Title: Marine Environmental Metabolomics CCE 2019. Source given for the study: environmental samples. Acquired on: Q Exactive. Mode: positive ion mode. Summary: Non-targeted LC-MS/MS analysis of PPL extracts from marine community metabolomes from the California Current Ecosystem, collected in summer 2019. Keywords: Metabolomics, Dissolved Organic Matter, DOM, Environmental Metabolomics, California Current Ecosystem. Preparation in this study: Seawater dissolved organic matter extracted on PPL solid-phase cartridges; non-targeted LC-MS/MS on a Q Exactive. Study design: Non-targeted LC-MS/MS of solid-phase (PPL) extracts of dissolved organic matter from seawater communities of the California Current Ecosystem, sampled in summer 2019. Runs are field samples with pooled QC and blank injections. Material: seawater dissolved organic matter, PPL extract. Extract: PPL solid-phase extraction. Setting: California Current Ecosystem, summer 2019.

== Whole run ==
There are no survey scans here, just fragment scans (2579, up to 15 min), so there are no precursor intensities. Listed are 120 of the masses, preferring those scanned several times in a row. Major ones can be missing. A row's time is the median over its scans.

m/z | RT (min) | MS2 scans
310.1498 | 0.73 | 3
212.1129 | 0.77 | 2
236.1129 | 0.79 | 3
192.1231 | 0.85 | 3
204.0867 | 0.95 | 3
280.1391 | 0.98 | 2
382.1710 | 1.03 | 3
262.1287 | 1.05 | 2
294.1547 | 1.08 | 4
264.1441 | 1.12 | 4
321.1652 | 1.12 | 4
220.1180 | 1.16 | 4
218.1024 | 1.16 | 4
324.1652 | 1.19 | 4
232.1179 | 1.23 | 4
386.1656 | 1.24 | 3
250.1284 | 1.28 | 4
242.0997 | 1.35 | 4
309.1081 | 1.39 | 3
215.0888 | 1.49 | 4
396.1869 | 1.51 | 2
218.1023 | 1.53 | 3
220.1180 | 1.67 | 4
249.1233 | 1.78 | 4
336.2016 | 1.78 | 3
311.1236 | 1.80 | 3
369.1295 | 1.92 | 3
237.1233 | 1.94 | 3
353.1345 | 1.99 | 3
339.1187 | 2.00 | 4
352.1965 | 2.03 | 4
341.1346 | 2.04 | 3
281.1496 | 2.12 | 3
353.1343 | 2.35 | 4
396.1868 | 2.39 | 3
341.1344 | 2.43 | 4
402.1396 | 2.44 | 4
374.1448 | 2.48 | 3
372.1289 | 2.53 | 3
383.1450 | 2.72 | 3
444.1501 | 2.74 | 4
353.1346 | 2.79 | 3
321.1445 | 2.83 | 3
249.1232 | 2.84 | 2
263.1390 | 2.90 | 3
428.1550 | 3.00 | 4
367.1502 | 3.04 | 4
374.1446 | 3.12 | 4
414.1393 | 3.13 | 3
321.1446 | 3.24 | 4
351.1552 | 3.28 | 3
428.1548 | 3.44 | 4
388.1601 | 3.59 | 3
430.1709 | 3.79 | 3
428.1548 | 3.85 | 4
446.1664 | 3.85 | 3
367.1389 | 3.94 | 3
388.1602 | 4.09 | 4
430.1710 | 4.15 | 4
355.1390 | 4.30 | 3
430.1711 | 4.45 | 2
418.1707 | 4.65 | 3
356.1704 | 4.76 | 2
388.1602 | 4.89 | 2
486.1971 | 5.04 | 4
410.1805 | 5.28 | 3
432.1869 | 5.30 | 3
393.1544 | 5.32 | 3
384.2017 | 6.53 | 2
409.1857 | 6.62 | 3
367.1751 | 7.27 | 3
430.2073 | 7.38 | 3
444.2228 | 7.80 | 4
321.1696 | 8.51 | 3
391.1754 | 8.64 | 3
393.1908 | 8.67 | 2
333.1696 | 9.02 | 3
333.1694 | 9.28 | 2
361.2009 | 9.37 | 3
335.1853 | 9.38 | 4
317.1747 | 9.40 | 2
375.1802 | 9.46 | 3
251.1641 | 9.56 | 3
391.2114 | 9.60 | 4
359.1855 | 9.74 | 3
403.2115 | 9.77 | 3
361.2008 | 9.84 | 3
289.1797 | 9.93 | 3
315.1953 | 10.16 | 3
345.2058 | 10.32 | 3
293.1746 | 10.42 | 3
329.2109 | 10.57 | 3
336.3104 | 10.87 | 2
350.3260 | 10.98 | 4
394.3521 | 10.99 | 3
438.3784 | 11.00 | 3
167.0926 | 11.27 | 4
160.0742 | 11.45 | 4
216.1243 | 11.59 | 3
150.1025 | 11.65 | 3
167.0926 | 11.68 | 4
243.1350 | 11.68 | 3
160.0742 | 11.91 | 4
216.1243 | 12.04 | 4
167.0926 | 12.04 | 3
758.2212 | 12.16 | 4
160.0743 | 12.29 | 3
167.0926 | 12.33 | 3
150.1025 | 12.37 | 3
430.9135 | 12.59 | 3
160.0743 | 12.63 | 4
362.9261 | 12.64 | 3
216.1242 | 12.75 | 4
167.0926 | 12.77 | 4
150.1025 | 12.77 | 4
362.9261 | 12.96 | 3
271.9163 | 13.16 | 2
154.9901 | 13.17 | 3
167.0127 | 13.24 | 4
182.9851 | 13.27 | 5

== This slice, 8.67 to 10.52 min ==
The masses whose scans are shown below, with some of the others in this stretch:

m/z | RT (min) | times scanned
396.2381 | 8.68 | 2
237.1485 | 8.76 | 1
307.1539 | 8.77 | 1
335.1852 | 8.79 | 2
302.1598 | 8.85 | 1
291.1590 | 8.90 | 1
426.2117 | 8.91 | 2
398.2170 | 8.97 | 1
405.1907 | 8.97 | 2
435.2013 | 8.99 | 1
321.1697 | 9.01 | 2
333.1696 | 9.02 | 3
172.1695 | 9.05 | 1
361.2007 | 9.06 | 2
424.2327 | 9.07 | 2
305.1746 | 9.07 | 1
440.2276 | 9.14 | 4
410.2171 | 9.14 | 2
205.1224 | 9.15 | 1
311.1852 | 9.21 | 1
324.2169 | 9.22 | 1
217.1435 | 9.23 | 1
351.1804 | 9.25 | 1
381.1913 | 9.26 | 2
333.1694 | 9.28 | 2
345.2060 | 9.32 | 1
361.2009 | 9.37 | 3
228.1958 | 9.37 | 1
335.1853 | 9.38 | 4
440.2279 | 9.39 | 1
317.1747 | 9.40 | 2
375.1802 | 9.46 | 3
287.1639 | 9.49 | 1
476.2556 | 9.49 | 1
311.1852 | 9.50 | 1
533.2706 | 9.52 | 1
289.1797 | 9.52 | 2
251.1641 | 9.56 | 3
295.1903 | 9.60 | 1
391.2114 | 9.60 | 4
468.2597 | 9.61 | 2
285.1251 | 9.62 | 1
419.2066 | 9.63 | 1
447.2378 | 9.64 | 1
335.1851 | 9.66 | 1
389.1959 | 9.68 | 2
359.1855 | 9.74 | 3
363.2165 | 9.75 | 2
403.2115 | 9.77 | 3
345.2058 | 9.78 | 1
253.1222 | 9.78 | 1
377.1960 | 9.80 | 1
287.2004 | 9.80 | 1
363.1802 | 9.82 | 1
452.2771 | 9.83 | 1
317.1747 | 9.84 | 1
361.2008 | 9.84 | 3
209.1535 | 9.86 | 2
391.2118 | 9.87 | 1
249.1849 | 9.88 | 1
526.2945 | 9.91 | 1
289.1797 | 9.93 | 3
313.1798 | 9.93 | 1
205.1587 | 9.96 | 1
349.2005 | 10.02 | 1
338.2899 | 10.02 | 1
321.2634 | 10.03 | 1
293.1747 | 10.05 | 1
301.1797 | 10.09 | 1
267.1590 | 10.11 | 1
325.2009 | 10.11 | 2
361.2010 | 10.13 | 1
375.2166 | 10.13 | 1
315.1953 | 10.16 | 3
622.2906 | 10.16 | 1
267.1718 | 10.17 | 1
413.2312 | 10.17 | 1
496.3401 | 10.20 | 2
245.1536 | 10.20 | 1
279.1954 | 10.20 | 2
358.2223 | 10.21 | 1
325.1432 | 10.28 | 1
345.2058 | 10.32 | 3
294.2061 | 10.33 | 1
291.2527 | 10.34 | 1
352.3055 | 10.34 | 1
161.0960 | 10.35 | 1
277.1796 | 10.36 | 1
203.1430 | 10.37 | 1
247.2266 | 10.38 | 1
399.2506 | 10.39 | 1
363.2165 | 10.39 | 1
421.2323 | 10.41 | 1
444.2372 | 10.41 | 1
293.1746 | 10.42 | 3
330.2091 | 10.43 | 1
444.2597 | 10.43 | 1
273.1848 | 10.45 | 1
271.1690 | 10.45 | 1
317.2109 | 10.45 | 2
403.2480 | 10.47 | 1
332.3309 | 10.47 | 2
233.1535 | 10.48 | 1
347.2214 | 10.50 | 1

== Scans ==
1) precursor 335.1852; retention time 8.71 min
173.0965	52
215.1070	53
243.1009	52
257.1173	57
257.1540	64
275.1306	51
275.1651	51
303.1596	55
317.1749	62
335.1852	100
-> Composition C19H27O5+; not identified further. Confidence 1.00.
Fragment ions: 335.1852 precursor | 317.1749 C19H25O4+ (H2O lost) | 303.1596 C18H23O4+ (CH4O lost) | 275.1651 C17H23O3+ (C2H4O2 lost) | 257.1540 C17H21O2+ (C2H6O3 lost) | 257.1173 C16H17O3+ | 215.1070 C14H15O2+

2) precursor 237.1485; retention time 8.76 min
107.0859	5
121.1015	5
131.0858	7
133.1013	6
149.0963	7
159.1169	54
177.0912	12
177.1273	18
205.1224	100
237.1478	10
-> C14H21O3+; most likely C14H20O3 as [M+H]+. No structure assigned. Confidence 0.90.
Fragment ions: 237.1478 precursor | 205.1224 C13H17O2+ (CH4O lost) | 177.1273 C12H17O+ (C2H4O2 lost) | 177.0912 C11H13O2+ (C3H8O lost) | 159.1169 C12H15+ (C2H6O3 lost) | 149.0963 C10H13O+ (C4H8O2 lost) | 133.1013 C10H13+ | 131.0858 C10H11+ | 121.1015 C9H13+ | 107.0859 C8H11+

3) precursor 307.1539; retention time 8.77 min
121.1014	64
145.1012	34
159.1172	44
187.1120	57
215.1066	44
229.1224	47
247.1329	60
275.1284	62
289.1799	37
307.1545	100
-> Composition C17H23O5+; not identified further. Confidence 1.00.
Fragment ions: 307.1545 precursor | 275.1284 C16H19O4+ (CH4O lost) | 247.1329 C15H19O3+ (C2H4O2 lost) | 229.1224 C15H17O2+ (C2H6O3 lost) | 215.1066 C14H15O2+ (C3H8O3 lost) | 187.1120 C13H15O+ | 159.1172 C12H15+ | 121.1014 C9H13+

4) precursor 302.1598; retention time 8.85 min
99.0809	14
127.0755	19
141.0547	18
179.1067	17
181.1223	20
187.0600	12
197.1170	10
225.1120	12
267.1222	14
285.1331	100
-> C14H24NO6+; most likely C14H20O6 as [M+NH4]+. No structure assigned. Confidence 0.99.
Fragment ions: 285.1331 C14H21O6+ (NH3 lost) | 225.1120 C12H17O4+ (C2H7NO2 lost) | 197.1170 C11H17O3+ | 187.0600 C8H11O5+ | 181.1223 C11H17O2+ | 179.1067 C11H15O2+ | 141.0547 C7H9O3+ | 127.0755 C7H11O2+ | 99.0809 C6H11O+

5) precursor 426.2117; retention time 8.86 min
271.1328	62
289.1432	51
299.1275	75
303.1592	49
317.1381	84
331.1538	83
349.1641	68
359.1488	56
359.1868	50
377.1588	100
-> C21H32NO8+; most likely C21H28O8 as [M+NH4]+. No structure assigned. Confidence 0.97.
Fragment ions: 359.1488 C20H23O6+ | 349.1641 C19H25O6+ (C2H7NO2 lost) | 331.1538 C19H23O5+ | 317.1381 C18H21O5+ | 303.1592 C18H23O4+ | 299.1275 C18H19O4+ | 289.1432 C17H21O4+

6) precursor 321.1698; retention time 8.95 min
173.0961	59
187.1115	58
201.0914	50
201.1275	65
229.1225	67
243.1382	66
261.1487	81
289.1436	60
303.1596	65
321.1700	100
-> Best ion formula, uncertain: C18H25O5+. A better scan would help confirm this. Confidence 0.85.
Fragment ions: 321.1700 precursor | 303.1596 C18H23O4+ (H2O lost) | 289.1436 C17H21O4+ (CH4O lost) | 261.1487 C16H21O3+ (C2H4O2 lost) | 243.1382 C16H19O2+ (C2H6O3 lost) | 229.1225 C15H17O2+ (C3H8O3 lost) | 201.1275 C14H17O+ | 201.0914 C13H13O2+ | 187.1115 C13H15O+

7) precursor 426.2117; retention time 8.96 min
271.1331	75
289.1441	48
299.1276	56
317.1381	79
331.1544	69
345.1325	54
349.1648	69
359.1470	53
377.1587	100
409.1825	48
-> C21H32NO8+; most likely C21H28O8 as [M+NH4]+. No structure assigned. Confidence 0.97.
Fragment ions: 349.1648 C19H25O6+ (C2H7NO2 lost) | 331.1544 C19H23O5+ | 317.1381 C18H21O5+ | 299.1276 C18H19O4+ | 289.1441 C17H21O4+

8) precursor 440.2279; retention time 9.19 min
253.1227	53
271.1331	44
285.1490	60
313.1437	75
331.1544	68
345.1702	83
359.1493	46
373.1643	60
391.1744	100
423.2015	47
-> C22H34NO8+; most likely C22H30O8 as [M+NH4]+. No structure assigned. Confidence 0.97.
Fragment ions: 423.2015 C22H31O8+ (NH3 lost) | 373.1643 C21H25O6+ | 359.1493 C20H23O6+ | 345.1702 C20H25O5+ | 331.1544 C19H23O5+ | 313.1437 C19H21O4+

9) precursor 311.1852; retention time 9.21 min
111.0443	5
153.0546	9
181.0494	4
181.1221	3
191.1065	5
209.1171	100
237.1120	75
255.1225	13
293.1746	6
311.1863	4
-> C17H27O5+; most likely C17H26O5 as [M+H]+. No structure assigned. Confidence 0.83.
Fragment ions: 311.1863 precursor | 293.1746 C17H25O4+ (H2O lost) | 255.1225 C13H19O5+ (C4H8 lost) | 237.1120 C13H17O4+ (C4H10O lost) | 209.1171 C12H17O3+ | 191.1065 C12H15O2+ | 181.0494 C9H9O4+ | 153.0546 C8H9O3+ | 111.0443 C6H7O2+

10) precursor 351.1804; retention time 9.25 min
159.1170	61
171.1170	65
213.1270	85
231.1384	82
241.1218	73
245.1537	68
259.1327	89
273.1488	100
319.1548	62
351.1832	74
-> C19H27O6+; most likely C19H26O6 as [M+H]+. No structure assigned. Confidence 0.88.
Fragment ions: 351.1832 precursor | 319.1548 C18H23O5+ (CH4O lost) | 273.1488 C17H21O3+ (C2H6O3 lost) | 259.1327 C16H19O3+ (C3H8O3 lost) | 245.1537 C16H21O2+ | 231.1384 C15H19O2+ | 213.1270 C15H17O+ | 171.1170 C13H15+ | 159.1170 C12H15+

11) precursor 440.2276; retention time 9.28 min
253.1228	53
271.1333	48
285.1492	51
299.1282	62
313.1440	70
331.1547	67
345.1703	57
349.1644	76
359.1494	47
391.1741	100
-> C22H34NO8+; most likely C22H30O8 as [M+NH4]+. No structure assigned. Confidence 0.96.
Fragment ions: 359.1494 C20H23O6+ | 349.1644 C19H25O6+ (C3H9NO2 lost) | 345.1703 C20H25O5+ | 331.1547 C19H23O5+ | 313.1440 C19H21O4+

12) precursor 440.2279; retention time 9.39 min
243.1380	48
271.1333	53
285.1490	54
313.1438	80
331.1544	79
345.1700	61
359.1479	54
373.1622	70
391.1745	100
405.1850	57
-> Composition C22H34NO8+; not identified further. Confidence 1.00.
Fragment ions: 345.1700 C20H25O5+ | 331.1544 C19H23O5+ | 313.1438 C19H21O4+ | 243.1380 C16H19O2+

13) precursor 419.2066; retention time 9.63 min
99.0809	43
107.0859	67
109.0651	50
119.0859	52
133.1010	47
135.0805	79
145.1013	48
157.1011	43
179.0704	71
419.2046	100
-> Best ion formula, uncertain: C23H31O7+. Confidence 0.80.
Fragment ions: 419.2046 precursor | 179.0704 C10H11O3+ | 135.0805 C9H11O+ | 133.1010 C10H13+ | 119.0859 C9H11+ | 109.0651 C7H9O+ | 107.0859 C8H11+ | 99.0809 C6H11O+

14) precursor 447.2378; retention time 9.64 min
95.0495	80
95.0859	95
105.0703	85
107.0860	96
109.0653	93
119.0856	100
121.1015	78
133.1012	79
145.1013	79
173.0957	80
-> C25H35O7+; most likely C25H34O7 as [M+H]+. No structure assigned. Confidence 0.83.
Fragment ions: 133.1012 C10H13+ | 121.1015 C9H13+ | 119.0856 C9H11+ | 109.0653 C7H9O+ | 107.0860 C8H11+ | 105.0703 C8H9+ | 95.0859 C7H11+ | 95.0495 C6H7O+
Candidates for C25H34O7 [M+H]+, with the chance of each: Atranone B, COC1=C(C(C)C)C2CC=C(C)C3OC(C)(O)C4C(=O)OC(=C(C)CCC2(C)OC1=O)C34, p=15% | Atranone U, COC1(C)OC2C(C)=CCC3=C(C(C)C)C(O)C(=O)OC3(C)CCC(C)=C3OC(=O)C1C32, p=9% | C=C1C2CCC3(C)C(C(C)=O)OC(=O)CC13OC1CC(=O)C(C)(C)C(CC(=O)OC)C12C, p=7% | something else, p=69%

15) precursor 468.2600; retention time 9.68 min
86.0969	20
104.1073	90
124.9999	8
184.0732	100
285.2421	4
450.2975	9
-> Tentative formulas, best first: C24H38NO8+, score 0.24. Low-mass fragments fit 104.1073 C5H14NO+, 86.0969 C5H12N+. Commonly read as 104.1073 (choline), though other structures fit.

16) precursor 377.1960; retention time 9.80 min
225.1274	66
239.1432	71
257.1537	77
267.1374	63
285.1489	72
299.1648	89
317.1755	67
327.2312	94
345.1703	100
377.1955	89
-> C21H29O6+; most likely C21H28O6 as [M+H]+. No structure assigned. Confidence 0.85.
Fragment ions: 377.1955 precursor | 345.1703 C20H25O5+ (CH4O lost) | 317.1755 C19H25O4+ (C2H4O2 lost) | 299.1648 C19H23O3+ (C2H6O3 lost) | 285.1489 C18H21O3+ (C3H8O3 lost) | 257.1537 C17H21O2+ | 239.1432 C17H19O+ | 225.1274 C16H17O+

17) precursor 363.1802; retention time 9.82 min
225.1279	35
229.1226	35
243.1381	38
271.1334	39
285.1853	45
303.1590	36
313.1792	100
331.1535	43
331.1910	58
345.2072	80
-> Composition C20H27O6+; not identified further. Confidence 0.98.
Fragment ions: 303.1590 C18H23O4+ (C2H4O2 lost) | 285.1853 C19H25O2+ (CH2O4 lost) | 271.1334 C17H19O3+ (C3H8O3 lost) | 243.1381 C16H19O2+ | 229.1226 C15H17O2+ | 225.1279 C16H17O+

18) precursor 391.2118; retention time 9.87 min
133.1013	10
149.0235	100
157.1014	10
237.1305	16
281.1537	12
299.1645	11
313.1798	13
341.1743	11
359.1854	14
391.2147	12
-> C22H31O6+; most likely C22H30O6 as [M+H]+. No structure assigned. Confidence 0.84.
Fragment ions: 391.2147 precursor | 359.1854 C21H27O5+ (CH4O lost) | 341.1743 C21H25O4+ | 313.1798 C20H25O3+ (C2H6O3 lost) | 299.1645 C19H23O3+ (C3H8O3 lost) | 281.1537 C19H21O2+ | 149.0235 C8H5O3+ | 133.1013 C10H13+

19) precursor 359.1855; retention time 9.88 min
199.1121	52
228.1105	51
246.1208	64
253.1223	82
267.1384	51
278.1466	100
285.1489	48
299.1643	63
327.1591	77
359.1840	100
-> Losses from the precursor: C2H4O2 to 299.1643.

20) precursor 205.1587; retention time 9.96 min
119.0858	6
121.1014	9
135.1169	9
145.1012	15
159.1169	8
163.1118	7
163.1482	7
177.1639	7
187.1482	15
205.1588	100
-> Composition C14H21O+; not identified further. Confidence 1.00.
Fragment ions: 205.1588 precursor | 187.1482 C14H19+ (H2O lost) | 177.1639 C13H21+ (CO lost) | 163.1482 C12H19+ (C2H2O lost) | 163.1118 C11H15O+ (C3H6 lost) | 159.1169 C12H15+ (C2H6O lost) | 135.1169 C10H15+ (C4H6O lost) | 121.1014 C9H13+ (C5H8O lost) | 119.0858 C9H11+ (C5H10O lost)

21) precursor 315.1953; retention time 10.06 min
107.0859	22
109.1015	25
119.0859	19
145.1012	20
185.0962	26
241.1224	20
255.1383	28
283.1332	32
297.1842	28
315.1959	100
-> Composition C20H27O3+; not identified further. Confidence 1.00.
Fragment ions: 315.1959 precursor | 255.1383 C17H19O2+ (C3H8O lost) | 241.1224 C16H17O2+ (C4H10O lost) | 185.0962 C13H13O+ | 119.0859 C9H11+ | 109.1015 C8H13+ | 107.0859 C8H11+

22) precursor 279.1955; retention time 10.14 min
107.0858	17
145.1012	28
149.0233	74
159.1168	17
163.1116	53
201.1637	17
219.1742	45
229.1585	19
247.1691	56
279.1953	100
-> Composition C17H27O3+; not identified further. Confidence 1.00.
Fragment ions: 279.1953 precursor | 247.1691 C16H23O2+ (CH4O lost) | 229.1585 C16H21O+ | 219.1742 C15H23O+ (C2H4O2 lost) | 201.1637 C15H21+ (C2H6O3 lost) | 163.1116 C11H15O+ | 159.1168 C12H15+ | 107.0858 C8H11+

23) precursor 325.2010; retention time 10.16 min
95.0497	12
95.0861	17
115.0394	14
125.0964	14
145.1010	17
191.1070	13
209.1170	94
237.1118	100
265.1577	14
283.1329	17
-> C18H29O5+; most likely C18H28O5 as [M+H]+. No structure assigned. Confidence 0.85.
Fragment ions: 237.1118 C13H17O4+ (C5H12O lost) | 209.1170 C12H17O3+ | 191.1070 C12H15O2+ | 125.0964 C8H13O+ | 115.0394 C5H7O3+ | 95.0861 C7H11+ | 95.0497 C6H7O+

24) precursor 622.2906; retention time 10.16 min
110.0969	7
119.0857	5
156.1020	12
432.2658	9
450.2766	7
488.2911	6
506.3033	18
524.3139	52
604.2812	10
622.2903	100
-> Level 4: C28H49NO10P2 | [M+H]+.
Fragment ions: 622.2903 precursor | 604.2812 C28H48NO9P2+ (H2O lost) | 524.3139 C28H47NO6P+ (H3PO4 lost) | 156.1020 C8H14NO2+ | 119.0857 C9H11+ | 110.0969 C7H12N+

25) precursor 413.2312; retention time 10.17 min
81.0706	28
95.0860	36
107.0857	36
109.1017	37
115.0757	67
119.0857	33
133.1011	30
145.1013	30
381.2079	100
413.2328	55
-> Best ion formula, uncertain: C25H33O5+. This ion alone may not settle the call. Confidence 0.82.
Fragment ions: 413.2328 precursor | 381.2079 C24H29O4+ (CH4O lost) | 133.1011 C10H13+ | 119.0857 C9H11+ | 115.0757 C6H11O2+ | 109.1017 C8H13+ | 107.0857 C8H11+ | 95.0860 C7H11+ | 81.0706 C6H9+

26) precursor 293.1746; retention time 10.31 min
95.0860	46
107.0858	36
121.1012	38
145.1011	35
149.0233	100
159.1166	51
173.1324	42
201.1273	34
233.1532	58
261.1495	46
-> C17H25O4+; most likely C17H24O4 as [M+H]+. No structure assigned. Confidence 0.83.
Fragment ions: 261.1495 C16H21O3+ (CH4O lost) | 201.1273 C14H17O+ (C3H8O3 lost) | 173.1324 C13H17+ | 159.1166 C12H15+ | 149.0233 C8H5O3+ | 121.1012 C9H13+ | 107.0858 C8H11+ | 95.0860 C7H11+

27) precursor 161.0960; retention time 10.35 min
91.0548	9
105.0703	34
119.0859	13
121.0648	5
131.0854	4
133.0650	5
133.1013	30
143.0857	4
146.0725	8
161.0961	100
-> Composition C11H13O+; not identified further. Confidence 1.00.
Fragment ions: 161.0961 precursor | 146.0725 C10H10O+• | 143.0857 C11H11+ (H2O lost) | 133.1013 C10H13+ (CO lost) | 133.0650 C9H9O+ (C2H4 lost) | 131.0854 C10H11+ (CH2O lost) | 121.0648 C8H9O+ (C3H4 lost) | 119.0859 C9H11+ (C2H2O lost) | 105.0703 C8H9+ (C3H4O lost) | 91.0548 C7H7+ (C4H6O lost)

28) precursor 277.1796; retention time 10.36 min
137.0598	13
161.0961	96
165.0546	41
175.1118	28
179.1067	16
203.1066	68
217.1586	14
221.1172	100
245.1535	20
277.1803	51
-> Composition C17H25O3+; not identified further. Confidence 1.00.
Fragment ions: 277.1803 precursor | 245.1535 C16H21O2+ (CH4O lost) | 221.1172 C13H17O3+ (C4H8 lost) | 217.1586 C15H21O+ (C2H4O2 lost) | 203.1066 C13H15O2+ (C4H10O lost) | 179.1067 C11H15O2+ (C6H10O lost) | 175.1118 C12H15O+ | 165.0546 C9H9O3+ | 161.0961 C11H13O+ | 137.0598 C8H9O2+

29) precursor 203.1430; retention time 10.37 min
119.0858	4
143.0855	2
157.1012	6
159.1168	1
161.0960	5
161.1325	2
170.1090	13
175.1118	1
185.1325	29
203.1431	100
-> Composition C14H19O+; not identified further. Confidence 1.00.
Fragment ions: 203.1431 precursor | 185.1325 C14H17+ (H2O lost) | 175.1118 C12H15O+ (C2H4 lost) | 170.1090 C13H14+• | 161.1325 C12H17+ (C2H2O lost) | 161.0960 C11H13O+ (C3H6 lost) | 159.1168 C12H15+ (C2H4O lost) | 143.0855 C11H11+ (C3H8O lost) | 119.0858 C9H11+ (C5H8O lost)

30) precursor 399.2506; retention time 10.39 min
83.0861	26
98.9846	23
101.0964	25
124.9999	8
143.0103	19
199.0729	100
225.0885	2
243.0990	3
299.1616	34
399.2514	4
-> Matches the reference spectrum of Tri(butoxyethyl)phosphate. Formula C18H39O7P, ion [M+H]+, structure CCCCOCCOP(=O)(OCCOCCCC)OCCOCCCC. Regioisomers cannot be ruled out by MS2.
Fragment ions: 399.2514 precursor | 299.1616 C12H28O6P+ | 243.0990 C8H20O6P+ | 225.0885 C8H18O5P+ | 199.0729 C6H16O5P+ | 143.0103 C2H8O5P+ | 124.9999 C2H6O4P+ | 101.0964 C6H13O+ | 98.9846 H4O4P+ | 83.0861 C6H11+

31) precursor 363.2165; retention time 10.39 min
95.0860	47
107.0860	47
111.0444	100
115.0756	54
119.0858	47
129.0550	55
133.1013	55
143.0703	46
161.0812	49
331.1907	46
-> Composition C21H31O5+; not identified further. Confidence 1.00.
Fragment ions: 331.1907 C20H27O4+ (CH4O lost) | 161.0812 C7H13O4+ | 143.0703 C7H11O3+ | 133.1013 C10H13+ | 129.0550 C6H9O3+ | 119.0858 C9H11+ | 115.0756 C6H11O2+ | 111.0444 C6H7O2+ | 107.0860 C8H11+ | 95.0860 C7H11+

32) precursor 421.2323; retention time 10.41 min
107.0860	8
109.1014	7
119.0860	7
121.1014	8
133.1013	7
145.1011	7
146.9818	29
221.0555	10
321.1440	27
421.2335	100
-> Elutes with scan 30, and the two masses fit one molecule, C18H39O7P, as [M+H]+ there and [M+Na]+ here. C18H39O7P, seen as [M+Na]+; assigned to Tri(butoxyethyl)phosphate, CCCCOCCOP(=O)(OCCOCCCC)OCCOCCCC. Confidence 1.00.
Fragment ions: 421.2335 precursor | 321.1440 C12H27NaO6P+ | 221.0555 C6H15NaO5P+ | 146.9818 C2H5NaO4P+ | 133.1013 C10H13+ | 121.1014 C9H13+ | 119.0860 C9H11+ | 109.1014 C8H13+ | 107.0860 C8H11+
Candidates for C18H39O7P [M+Na]+, with the chance of each: Tri(butoxyethyl)phosphate, CCCCOCCOP(=O)(OCCOCCCC)OCCOCCCC, p=100% | something else, p=0%

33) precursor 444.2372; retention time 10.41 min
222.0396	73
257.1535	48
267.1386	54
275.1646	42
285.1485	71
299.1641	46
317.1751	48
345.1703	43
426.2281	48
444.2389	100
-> Composition C25H34NO6+; not identified further. Confidence 0.97.
Fragment ions: 444.2389 precursor | 426.2281 C25H32NO5+ (H2O lost) | 345.1703 C20H25O5+ (C5H9NO lost) | 317.1751 C19H25O4+ | 299.1641 C19H23O3+ | 285.1485 C18H21O3+ | 275.1646 C17H23O3+ | 267.1386 C18H19O2+ | 257.1535 C17H21O2+ | 222.0396 C10H8NO5+

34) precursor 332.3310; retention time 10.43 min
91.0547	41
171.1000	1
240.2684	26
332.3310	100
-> Tentatively Benzyl-dimethyl-tetradecylammonium, CCCCCCCCCCCCCC[N+](C)(C)Cc1ccccc1 or a related isomer (C23H42N, [M]+). Confidence 0.64. Likely class: Benzene and substituted derivatives.
Fragment ions: 332.3310 precursor | 240.2684 C16H34N+ (C7H8 lost) | 91.0547 C7H7+
Candidates for C23H42N [M]+, with the chance of each: Benzyl-dimethyl-tetradecylammonium, CCCCCCCCCCCCCC[N+](C)(C)Cc1ccccc1, p=32% | something else, p=68%

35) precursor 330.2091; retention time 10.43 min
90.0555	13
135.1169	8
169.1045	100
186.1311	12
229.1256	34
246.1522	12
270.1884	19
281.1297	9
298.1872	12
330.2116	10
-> C17H32NO3S+; most likely C17H31NO3S as [M+H]+. No structure assigned. Confidence 0.92.
Fragment ions: 330.2116 precursor | 270.1884 C15H28NOS+ (C2H4O2 lost) | 246.1522 C12H24NO2S+ (C5H8O lost) | 229.1256 C12H21O2S+ | 186.1311 C10H20NS+ | 169.1045 C10H17S+ | 135.1169 C10H15+ | 90.0555 C3H8NO2+

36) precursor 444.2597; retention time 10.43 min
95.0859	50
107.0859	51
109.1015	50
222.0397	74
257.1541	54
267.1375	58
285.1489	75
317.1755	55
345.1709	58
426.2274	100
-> Composition C22H38NO8+; not identified further. Confidence 0.99.
Fragment ions: 426.2274 C22H34O8+• | 345.1709 C20H25O5+ | 317.1755 C19H25O4+ | 222.0397 C10H8NO5+ | 109.1015 C8H13+ | 107.0859 C8H11+ | 95.0859 C7H11+

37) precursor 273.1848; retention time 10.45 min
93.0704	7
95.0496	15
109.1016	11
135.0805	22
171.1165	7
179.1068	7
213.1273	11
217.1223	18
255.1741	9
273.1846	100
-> Composition C18H25O2+; not identified further. Confidence 1.00.
Fragment ions: 273.1846 precursor | 255.1741 C18H23O+ (H2O lost) | 217.1223 C14H17O2+ (C4H8 lost) | 213.1273 C15H17O+ (C3H8O lost) | 179.1068 C11H15O2+ (C7H10 lost) | 171.1165 C13H15+ | 135.0805 C9H11O+ | 109.1016 C8H13+ | 95.0496 C6H7O+ | 93.0704 C7H9+

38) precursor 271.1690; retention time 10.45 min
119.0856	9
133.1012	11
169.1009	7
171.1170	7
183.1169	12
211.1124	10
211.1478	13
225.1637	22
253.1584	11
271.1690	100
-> Composition C18H23O2+; not identified further. Confidence 1.00.
Fragment ions: 271.1690 precursor | 253.1584 C18H21O+ (H2O lost) | 225.1637 C17H21+ (CH2O2 lost) | 211.1478 C16H19+ (C2H4O2 lost) | 211.1124 C15H15O+ (C3H8O lost) | 183.1169 C14H15+ (C4H8O2 lost) | 171.1170 C13H15+ | 169.1009 C13H13+ | 133.1012 C10H13+ | 119.0856 C9H11+

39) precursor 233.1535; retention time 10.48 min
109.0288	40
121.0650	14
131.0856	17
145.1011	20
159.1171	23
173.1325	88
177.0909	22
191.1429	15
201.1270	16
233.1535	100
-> Composition C15H21O2+; not identified further. A better scan would help confirm this. Confidence 0.98.
Fragment ions: 233.1535 precursor | 201.1270 C14H17O+ (CH4O lost) | 191.1429 C13H19O+ (C2H2O lost) | 177.0909 C11H13O2+ (C4H8 lost) | 173.1325 C13H17+ (C2H4O2 lost) | 159.1171 C12H15+ (C3H6O2 lost) | 131.0856 C10H11+ | 121.0650 C8H9O+ | 109.0288 C6H5O2+

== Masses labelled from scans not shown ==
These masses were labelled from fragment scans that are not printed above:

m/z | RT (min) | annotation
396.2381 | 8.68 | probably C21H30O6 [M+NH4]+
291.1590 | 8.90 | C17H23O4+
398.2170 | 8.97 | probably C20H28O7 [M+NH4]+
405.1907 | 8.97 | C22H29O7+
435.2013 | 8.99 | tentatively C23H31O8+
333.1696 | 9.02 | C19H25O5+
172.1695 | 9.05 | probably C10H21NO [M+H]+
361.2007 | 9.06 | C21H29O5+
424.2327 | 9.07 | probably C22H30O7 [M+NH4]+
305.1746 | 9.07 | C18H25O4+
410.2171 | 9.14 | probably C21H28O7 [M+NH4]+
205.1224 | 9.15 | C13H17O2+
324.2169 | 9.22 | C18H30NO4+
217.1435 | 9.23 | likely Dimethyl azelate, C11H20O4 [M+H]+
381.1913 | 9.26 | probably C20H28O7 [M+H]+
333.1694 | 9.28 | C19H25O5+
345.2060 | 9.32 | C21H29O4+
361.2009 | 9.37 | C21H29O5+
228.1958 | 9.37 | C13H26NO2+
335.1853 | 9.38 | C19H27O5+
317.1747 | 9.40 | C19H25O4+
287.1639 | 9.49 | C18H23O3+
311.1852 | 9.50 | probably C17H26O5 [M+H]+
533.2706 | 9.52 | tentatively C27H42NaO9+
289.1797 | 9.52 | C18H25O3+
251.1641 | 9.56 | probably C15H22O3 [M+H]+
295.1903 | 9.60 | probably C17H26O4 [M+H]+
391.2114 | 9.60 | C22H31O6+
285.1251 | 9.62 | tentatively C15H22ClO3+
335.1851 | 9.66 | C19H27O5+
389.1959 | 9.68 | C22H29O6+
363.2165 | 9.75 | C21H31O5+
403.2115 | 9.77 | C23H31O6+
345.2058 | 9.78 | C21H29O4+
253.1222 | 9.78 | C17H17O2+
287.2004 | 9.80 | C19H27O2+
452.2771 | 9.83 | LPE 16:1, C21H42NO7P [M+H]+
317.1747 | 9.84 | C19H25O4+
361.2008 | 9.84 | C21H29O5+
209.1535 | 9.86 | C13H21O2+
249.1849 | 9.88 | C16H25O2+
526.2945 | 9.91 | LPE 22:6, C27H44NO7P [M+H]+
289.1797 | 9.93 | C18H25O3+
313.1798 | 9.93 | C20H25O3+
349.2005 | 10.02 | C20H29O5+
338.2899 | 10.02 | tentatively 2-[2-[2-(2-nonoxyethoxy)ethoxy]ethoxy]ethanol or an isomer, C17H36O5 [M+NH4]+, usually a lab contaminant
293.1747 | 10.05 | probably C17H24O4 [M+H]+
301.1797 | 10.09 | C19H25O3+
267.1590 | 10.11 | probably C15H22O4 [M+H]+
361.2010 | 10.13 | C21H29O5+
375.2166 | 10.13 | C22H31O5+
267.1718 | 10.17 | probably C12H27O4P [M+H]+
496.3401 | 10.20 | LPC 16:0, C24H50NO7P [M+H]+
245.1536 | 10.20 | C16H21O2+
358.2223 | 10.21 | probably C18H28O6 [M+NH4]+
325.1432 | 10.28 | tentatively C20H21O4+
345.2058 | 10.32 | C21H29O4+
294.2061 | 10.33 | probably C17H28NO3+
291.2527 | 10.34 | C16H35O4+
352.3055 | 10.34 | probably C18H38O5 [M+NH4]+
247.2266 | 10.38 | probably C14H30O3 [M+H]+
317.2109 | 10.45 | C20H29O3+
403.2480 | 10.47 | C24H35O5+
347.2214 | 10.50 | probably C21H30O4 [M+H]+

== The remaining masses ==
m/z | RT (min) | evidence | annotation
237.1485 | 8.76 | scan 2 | probably C14H20O3 [M+H]+
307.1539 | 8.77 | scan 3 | C17H23O5+
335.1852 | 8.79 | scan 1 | C19H27O5+
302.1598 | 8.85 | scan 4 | probably C14H20O6 [M+NH4]+
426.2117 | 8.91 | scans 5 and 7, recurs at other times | probably C21H28O8 [M+NH4]+ (perhaps background, or a peak's tail)
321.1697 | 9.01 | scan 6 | tentatively C18H25O5+
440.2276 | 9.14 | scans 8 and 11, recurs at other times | probably C22H30O8 [M+NH4]+ (perhaps background, or a peak's tail)
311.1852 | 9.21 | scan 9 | probably C17H26O5 [M+H]+
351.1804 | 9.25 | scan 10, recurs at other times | probably C19H26O6 [M+H]+ (perhaps background, or a peak's tail)
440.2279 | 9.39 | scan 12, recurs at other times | C22H34NO8+ (perhaps background, or a peak's tail)
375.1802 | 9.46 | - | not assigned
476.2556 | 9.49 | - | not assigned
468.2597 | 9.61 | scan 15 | not assigned
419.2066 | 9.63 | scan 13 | tentatively C23H31O7+
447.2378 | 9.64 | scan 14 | probably C25H34O7 [M+H]+
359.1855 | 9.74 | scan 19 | not assigned
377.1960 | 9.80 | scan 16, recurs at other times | probably C21H28O6 [M+H]+ (perhaps background, or a peak's tail)
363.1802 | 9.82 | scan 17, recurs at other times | C20H27O6+ (perhaps background, or a peak's tail)
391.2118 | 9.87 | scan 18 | probably C22H30O6 [M+H]+
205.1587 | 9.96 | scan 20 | C14H21O+
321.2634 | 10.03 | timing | probably [M+H]+ of the molecule that gives 338.2899 (C17H36O5), usually a lab contaminant
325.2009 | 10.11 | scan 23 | probably C18H28O5 [M+H]+
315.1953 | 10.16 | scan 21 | C20H27O3+
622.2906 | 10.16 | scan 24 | probably C28H49NO10P2 [M+H]+
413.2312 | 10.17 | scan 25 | tentatively C25H33O5+
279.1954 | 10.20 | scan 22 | C17H27O3+
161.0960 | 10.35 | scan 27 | C11H13O+
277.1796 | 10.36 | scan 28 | C17H25O3+
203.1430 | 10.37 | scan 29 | C14H19O+
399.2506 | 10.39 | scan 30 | putatively Tri(butoxyethyl)phosphate, C18H39O7P [M+H]+, usually a lab contaminant
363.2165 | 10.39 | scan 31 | C21H31O5+
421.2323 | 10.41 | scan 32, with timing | probably [M+Na]+ of the molecule that gives 399.2506 (putatively Tri(butoxyethyl)phosphate), usually a lab contaminant
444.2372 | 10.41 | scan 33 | C25H34NO6+
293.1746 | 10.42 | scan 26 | probably C17H24O4 [M+H]+
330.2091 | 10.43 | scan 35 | probably C17H31NO3S [M+H]+
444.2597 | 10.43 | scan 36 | C22H38NO8+
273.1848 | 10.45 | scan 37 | C18H25O2+
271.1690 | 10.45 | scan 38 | C18H23O2+
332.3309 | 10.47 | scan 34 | tentatively Benzyl-dimethyl-tetradecylammonium or an isomer, C23H42N [M]+, usually a lab contaminant
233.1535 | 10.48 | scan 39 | probably C15H21O2+

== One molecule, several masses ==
- At 10.02 min, 2 masses probably come from one molecule, tentatively 2-[2-[2-(2-nonoxyethoxy)ethoxy]ethoxy]ethanol or an isomer (C17H36O5), usually a lab contaminant: 338.2899 [M+NH4]+ and 321.2634 [M+H]+.
- At 10.39 min, 2 masses probably come from one molecule, putatively Tri(butoxyethyl)phosphate (C18H39O7P), usually a lab contaminant: 399.2506 [M+H]+ and 421.2323 [M+Na]+.